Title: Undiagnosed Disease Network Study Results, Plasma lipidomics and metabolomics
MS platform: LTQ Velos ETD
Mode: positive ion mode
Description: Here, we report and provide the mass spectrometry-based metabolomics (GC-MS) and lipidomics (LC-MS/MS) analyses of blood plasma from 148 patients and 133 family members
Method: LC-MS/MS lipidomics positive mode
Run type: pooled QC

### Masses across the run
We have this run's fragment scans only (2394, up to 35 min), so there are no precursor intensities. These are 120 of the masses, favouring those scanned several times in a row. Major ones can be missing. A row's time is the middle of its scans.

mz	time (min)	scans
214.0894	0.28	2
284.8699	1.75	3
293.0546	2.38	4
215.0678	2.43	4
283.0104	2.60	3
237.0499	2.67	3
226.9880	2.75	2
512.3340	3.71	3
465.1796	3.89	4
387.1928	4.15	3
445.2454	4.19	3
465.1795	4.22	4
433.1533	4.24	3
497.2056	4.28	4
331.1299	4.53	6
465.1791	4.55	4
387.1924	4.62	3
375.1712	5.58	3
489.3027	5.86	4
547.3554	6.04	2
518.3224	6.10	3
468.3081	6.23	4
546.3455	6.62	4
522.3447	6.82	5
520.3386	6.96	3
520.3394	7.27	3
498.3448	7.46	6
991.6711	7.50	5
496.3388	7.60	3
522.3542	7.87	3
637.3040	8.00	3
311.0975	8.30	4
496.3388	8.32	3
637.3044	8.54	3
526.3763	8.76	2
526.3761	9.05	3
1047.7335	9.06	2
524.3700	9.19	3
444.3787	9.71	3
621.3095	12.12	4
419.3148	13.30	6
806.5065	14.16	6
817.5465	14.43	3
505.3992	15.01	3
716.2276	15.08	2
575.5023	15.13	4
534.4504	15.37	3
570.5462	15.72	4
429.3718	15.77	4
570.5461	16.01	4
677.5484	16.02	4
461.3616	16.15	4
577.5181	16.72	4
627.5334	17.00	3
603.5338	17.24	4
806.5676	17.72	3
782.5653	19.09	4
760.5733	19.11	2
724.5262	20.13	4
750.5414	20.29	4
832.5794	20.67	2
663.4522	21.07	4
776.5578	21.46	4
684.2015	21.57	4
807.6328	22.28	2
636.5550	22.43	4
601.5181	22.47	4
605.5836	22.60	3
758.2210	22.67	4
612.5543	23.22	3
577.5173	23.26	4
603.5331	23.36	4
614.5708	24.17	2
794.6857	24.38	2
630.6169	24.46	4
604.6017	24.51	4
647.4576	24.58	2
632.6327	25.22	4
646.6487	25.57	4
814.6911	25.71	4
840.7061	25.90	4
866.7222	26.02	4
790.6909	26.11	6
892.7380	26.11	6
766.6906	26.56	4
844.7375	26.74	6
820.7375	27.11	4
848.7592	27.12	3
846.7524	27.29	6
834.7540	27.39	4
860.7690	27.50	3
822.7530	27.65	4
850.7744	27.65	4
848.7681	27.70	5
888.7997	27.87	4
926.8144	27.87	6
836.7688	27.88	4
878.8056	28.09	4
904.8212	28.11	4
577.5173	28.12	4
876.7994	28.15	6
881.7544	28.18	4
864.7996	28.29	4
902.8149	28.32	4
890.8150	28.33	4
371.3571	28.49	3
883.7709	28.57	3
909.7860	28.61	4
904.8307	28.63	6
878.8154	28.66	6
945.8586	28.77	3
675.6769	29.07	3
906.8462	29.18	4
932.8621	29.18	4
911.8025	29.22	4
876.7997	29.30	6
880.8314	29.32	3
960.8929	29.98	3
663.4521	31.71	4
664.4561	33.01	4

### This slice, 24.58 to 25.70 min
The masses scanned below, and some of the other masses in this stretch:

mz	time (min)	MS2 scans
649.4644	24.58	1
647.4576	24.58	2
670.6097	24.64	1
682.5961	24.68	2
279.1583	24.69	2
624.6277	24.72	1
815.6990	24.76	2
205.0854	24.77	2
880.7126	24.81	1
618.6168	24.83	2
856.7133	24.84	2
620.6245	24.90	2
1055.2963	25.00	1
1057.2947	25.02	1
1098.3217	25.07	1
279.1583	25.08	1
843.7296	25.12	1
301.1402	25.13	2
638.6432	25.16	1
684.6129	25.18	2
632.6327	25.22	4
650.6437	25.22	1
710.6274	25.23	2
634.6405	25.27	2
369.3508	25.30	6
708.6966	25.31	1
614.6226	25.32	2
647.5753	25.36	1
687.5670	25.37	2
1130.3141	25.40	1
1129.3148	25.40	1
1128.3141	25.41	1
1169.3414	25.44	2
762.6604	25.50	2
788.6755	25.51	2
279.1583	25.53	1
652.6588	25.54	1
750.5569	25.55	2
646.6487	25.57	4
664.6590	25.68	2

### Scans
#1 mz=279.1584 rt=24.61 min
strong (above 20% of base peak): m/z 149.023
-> C16H23O4+; most likely C16H22O4 as [M+H]+. No structure assigned.
Fragment ions: 149.023 C8H5O3+ loss of C8H18O
Possible structures for C16H22O4 [M+H]+ (probability): 0.27 Dibutyl phthalate, CCCCOC(=O)c1ccccc1C(=O)OCCCC | 0.05 Octyl hydrogen phthalate, CCCCCCCCOC(=O)c1ccccc1C(=O)O | 0.05 Diisobutyl phthalate, CC(C)COC(=O)c1ccccc1C(=O)OCC(C)C | 0.63 not listed

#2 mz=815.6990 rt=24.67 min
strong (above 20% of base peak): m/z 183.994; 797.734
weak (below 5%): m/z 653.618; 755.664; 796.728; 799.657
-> Best ion formula, uncertain: C47H96N2O6P+.

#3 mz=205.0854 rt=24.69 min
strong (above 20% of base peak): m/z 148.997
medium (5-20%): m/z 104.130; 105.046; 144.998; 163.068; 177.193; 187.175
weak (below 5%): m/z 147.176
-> Best ion formula, uncertain: C12H13O3+. A better scan would help confirm this. Some main peaks are unassigned, so the spectrum may be mixed.

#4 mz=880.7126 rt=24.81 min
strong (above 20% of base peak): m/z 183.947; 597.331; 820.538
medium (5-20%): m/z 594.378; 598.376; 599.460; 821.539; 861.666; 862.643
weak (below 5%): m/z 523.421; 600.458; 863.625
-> Best ion formula, uncertain: C52H99NO7P+. Some main peaks are unassigned, so the spectrum may be mixed.

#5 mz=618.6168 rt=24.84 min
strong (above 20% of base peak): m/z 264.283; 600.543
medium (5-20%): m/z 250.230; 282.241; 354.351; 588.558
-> Composition C41H80NO2+; not identified further. A better scan would help confirm this. Some main peaks are unassigned, so the spectrum may be mixed.

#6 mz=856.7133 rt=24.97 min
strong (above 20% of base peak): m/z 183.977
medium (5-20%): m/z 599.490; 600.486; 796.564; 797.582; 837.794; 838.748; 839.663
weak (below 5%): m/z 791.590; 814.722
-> Best ion formula, uncertain: C50H99NO7P+. A better scan would help confirm this.

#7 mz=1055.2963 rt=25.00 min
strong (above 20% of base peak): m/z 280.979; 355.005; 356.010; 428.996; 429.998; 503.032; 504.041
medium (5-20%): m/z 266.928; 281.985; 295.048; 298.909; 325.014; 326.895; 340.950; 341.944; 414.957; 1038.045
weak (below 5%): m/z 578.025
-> Reads as siloxane background ion. A better scan would help confirm this.

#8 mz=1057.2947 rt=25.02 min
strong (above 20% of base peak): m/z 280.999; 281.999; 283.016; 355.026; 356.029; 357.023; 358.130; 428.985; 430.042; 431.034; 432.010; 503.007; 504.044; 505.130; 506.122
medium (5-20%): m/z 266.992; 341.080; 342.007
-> Reads as siloxane background ion. A better scan would help confirm this.

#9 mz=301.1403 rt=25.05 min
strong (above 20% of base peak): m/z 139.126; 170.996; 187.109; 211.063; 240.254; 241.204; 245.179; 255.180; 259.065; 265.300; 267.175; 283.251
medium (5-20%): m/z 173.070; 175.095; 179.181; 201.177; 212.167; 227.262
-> Best ion formula, uncertain: C16H22NaO4+.

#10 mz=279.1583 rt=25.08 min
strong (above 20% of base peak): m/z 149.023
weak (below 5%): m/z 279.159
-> C16H23O4+; most likely C16H22O4 as [M+H]+. No structure assigned. Class: Benzene and substituted derivatives.
Fragment ions: 279.159 C16H23O4+ (precursor) | 149.023 C8H5O3+ loss of C8H18O
Possible structures for C16H22O4 [M+H]+ (probability): 0.27 Dibutyl phthalate, CCCCOC(=O)c1ccccc1C(=O)OCCCC | 0.07 Octyl hydrogen phthalate, CCCCCCCCOC(=O)c1ccccc1C(=O)O | 0.06 Diisobutyl phthalate, CC(C)COC(=O)c1ccccc1C(=O)OCC(C)C | 0.60 not listed

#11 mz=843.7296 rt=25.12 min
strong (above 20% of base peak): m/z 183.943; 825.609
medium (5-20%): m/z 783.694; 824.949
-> Best ion formula, uncertain: C49H100N2O6P+. A better scan would help confirm this. Some main peaks are unassigned, so the spectrum may be mixed.

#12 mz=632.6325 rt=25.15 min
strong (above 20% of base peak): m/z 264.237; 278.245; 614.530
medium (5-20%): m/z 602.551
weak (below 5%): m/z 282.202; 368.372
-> Composition C42H82NO2+; not identified further. A better scan would help confirm this. Some main peaks are unassigned, so the spectrum may be mixed.

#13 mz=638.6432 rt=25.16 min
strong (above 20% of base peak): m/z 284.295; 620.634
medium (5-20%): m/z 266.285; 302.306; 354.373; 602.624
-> Probably Cer 41:0;O2, C41H83NO3, as [M+H]+.
Fragment ions: 620.634 C41H82NO2+ loss of H2O | 602.624 C41H80NO+ loss of 2 H2O | 354.373 C23H48NO+ | 302.306 C18H40NO2+ | 284.295 C18H38NO+ | 266.285 C18H36N+

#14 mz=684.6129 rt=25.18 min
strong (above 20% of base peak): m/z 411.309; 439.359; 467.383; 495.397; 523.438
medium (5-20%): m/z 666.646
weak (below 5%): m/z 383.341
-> Best ion formula, uncertain: C41H82NO6+. A better scan would help confirm this. Some main peaks are unassigned, so the spectrum may be mixed.

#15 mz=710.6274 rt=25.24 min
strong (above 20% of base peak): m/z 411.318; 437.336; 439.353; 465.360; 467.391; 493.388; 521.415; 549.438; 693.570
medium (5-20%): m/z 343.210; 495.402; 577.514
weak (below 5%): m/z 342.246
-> Composition C43H84NO6+; not identified further. A better scan would help confirm this. Some main peaks are unassigned, so the spectrum may be mixed.

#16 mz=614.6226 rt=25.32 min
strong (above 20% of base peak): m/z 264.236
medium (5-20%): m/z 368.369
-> Composition C42H80NO+; not identified further. A better scan would help confirm this. Some main peaks are unassigned, so the spectrum may be mixed.

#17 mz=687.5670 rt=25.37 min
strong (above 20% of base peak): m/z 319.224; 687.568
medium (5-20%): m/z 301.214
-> C45H76NaO3+; most likely C45H76O3 as [M+Na]+. No structure assigned. Class: Steroids and steroid derivatives.
Fragment ions: 687.568 C45H76NaO3+ (precursor) | 319.224 C18H32NaO3+ | 301.214 C18H30NaO2+

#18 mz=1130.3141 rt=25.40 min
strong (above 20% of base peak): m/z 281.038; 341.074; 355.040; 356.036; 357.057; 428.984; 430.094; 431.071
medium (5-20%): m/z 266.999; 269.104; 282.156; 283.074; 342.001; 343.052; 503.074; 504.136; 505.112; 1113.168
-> Reads as siloxane background ion. A better scan would help confirm this.

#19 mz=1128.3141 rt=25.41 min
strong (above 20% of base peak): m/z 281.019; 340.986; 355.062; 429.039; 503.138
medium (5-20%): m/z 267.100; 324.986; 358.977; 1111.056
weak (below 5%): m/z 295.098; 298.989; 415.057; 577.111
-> Reads as siloxane background ion. A better scan would help confirm this.

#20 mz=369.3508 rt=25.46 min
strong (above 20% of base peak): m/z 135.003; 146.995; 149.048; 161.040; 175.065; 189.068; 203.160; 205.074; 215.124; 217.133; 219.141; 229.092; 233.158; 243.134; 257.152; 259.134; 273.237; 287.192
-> Composition C27H45+; not identified further. A better scan would help confirm this. Some main peaks are unassigned, so the spectrum may be mixed.

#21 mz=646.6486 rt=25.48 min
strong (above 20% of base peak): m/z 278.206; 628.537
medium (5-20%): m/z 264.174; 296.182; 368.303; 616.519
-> Composition C43H84NO2+; not identified further. A better scan would help confirm this. Some main peaks are unassigned, so the spectrum may be mixed.

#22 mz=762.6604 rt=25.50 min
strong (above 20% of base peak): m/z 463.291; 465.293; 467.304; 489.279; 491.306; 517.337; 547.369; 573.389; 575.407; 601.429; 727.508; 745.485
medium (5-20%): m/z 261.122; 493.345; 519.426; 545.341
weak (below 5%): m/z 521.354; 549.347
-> Composition C47H88NO6+; not identified further. A better scan would help confirm this. Some main peaks are unassigned, so the spectrum may be mixed.

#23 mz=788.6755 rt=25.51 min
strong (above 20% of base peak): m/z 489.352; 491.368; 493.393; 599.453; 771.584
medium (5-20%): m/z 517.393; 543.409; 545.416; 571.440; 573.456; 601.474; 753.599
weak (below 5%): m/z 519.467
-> Best ion formula, uncertain: C49H90NO6+. A better scan would help confirm this. Some main peaks are unassigned, so the spectrum may be mixed.

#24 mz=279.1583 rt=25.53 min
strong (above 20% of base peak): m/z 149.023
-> C16H23O4+; most likely C16H22O4 as [M+H]+. No structure assigned. Class: Benzene and substituted derivatives.
Fragment ions: 149.023 C8H5O3+ loss of C8H18O
Possible structures for C16H22O4 [M+H]+ (probability): 0.27 Dibutyl phthalate, CCCCOC(=O)c1ccccc1C(=O)OCCCC | 0.07 Octyl hydrogen phthalate, CCCCCCCCOC(=O)c1ccccc1C(=O)O | 0.06 Diisobutyl phthalate, CC(C)COC(=O)c1ccccc1C(=O)OCC(C)C | 0.60 not listed

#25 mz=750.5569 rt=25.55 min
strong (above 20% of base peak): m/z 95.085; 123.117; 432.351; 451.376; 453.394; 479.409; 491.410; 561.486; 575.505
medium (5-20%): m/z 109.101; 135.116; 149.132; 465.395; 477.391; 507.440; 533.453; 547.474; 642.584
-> Low-mass fragments fit 149.132 C11H17+, 123.117 C9H15+, 109.101 C8H13+, 95.085 C7H11+.

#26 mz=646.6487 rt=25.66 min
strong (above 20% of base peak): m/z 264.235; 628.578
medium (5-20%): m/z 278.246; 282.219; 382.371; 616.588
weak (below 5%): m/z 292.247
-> Reads as inorganic or metal-containing ion.

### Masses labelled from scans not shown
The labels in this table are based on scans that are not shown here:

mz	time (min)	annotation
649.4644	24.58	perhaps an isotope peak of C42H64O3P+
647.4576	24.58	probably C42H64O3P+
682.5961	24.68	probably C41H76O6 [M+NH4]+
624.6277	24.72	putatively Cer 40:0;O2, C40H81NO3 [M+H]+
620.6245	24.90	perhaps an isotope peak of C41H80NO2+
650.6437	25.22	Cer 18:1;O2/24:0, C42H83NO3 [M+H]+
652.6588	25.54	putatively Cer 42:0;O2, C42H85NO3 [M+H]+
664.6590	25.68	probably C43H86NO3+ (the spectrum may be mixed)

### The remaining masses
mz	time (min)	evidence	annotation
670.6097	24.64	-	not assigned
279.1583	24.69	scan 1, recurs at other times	probably C16H22O4 [M+H]+ (perhaps background, or a peak's tail)
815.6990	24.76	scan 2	tentatively C47H96N2O6P+
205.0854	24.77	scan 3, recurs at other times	tentatively C12H13O3+ (the spectrum may be mixed) (perhaps background, or a peak's tail)
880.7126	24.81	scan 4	tentatively C52H99NO7P+ (the spectrum may be mixed)
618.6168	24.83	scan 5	probably C41H80NO2+ (the spectrum may be mixed)
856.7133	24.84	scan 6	tentatively C50H99NO7P+
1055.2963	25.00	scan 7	probably a siloxane background ion
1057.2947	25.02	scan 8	probably a siloxane background ion
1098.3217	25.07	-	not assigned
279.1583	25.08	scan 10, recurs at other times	probably C16H22O4 [M+H]+ (perhaps background, or a peak's tail)
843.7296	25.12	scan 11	tentatively C49H100N2O6P+ (the spectrum may be mixed)
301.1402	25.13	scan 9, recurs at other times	tentatively C16H22NaO4+ (perhaps background, or a peak's tail)
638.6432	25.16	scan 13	likely Cer 41:0;O2, C41H83NO3 [M+H]+
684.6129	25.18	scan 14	tentatively C41H82NO6+ (the spectrum may be mixed)
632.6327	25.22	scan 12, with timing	probably [M+H-H2O]+ of the molecule that gives 650.6437 (Cer 18:1;O2/24:0)
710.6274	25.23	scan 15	probably C43H84NO6+ (the spectrum may be mixed)
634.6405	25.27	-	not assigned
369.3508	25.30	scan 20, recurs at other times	probably C27H45+ (the spectrum may be mixed) (perhaps background, or a peak's tail)
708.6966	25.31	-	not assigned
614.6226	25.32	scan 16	probably C42H80NO+ (the spectrum may be mixed)
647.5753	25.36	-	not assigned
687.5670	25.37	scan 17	probably C45H76O3 [M+Na]+
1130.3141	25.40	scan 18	probably a siloxane background ion
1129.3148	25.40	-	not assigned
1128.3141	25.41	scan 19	probably a siloxane background ion
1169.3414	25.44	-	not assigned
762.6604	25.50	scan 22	probably C47H88NO6+ (the spectrum may be mixed)
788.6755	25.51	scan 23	tentatively C49H90NO6+ (the spectrum may be mixed)
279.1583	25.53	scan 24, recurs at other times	probably C16H22O4 [M+H]+ (perhaps background, or a peak's tail)
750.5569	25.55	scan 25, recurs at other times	not assigned (perhaps background, or a peak's tail)
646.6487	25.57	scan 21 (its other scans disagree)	probably C43H84NO2+ (the spectrum may be mixed)

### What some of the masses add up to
- At 25.22 min, 2 masses probably come from one molecule, Cer 18:1;O2/24:0 (C42H83NO3): 650.6437 [M+H]+ and 632.6327 [M+H-H2O]+.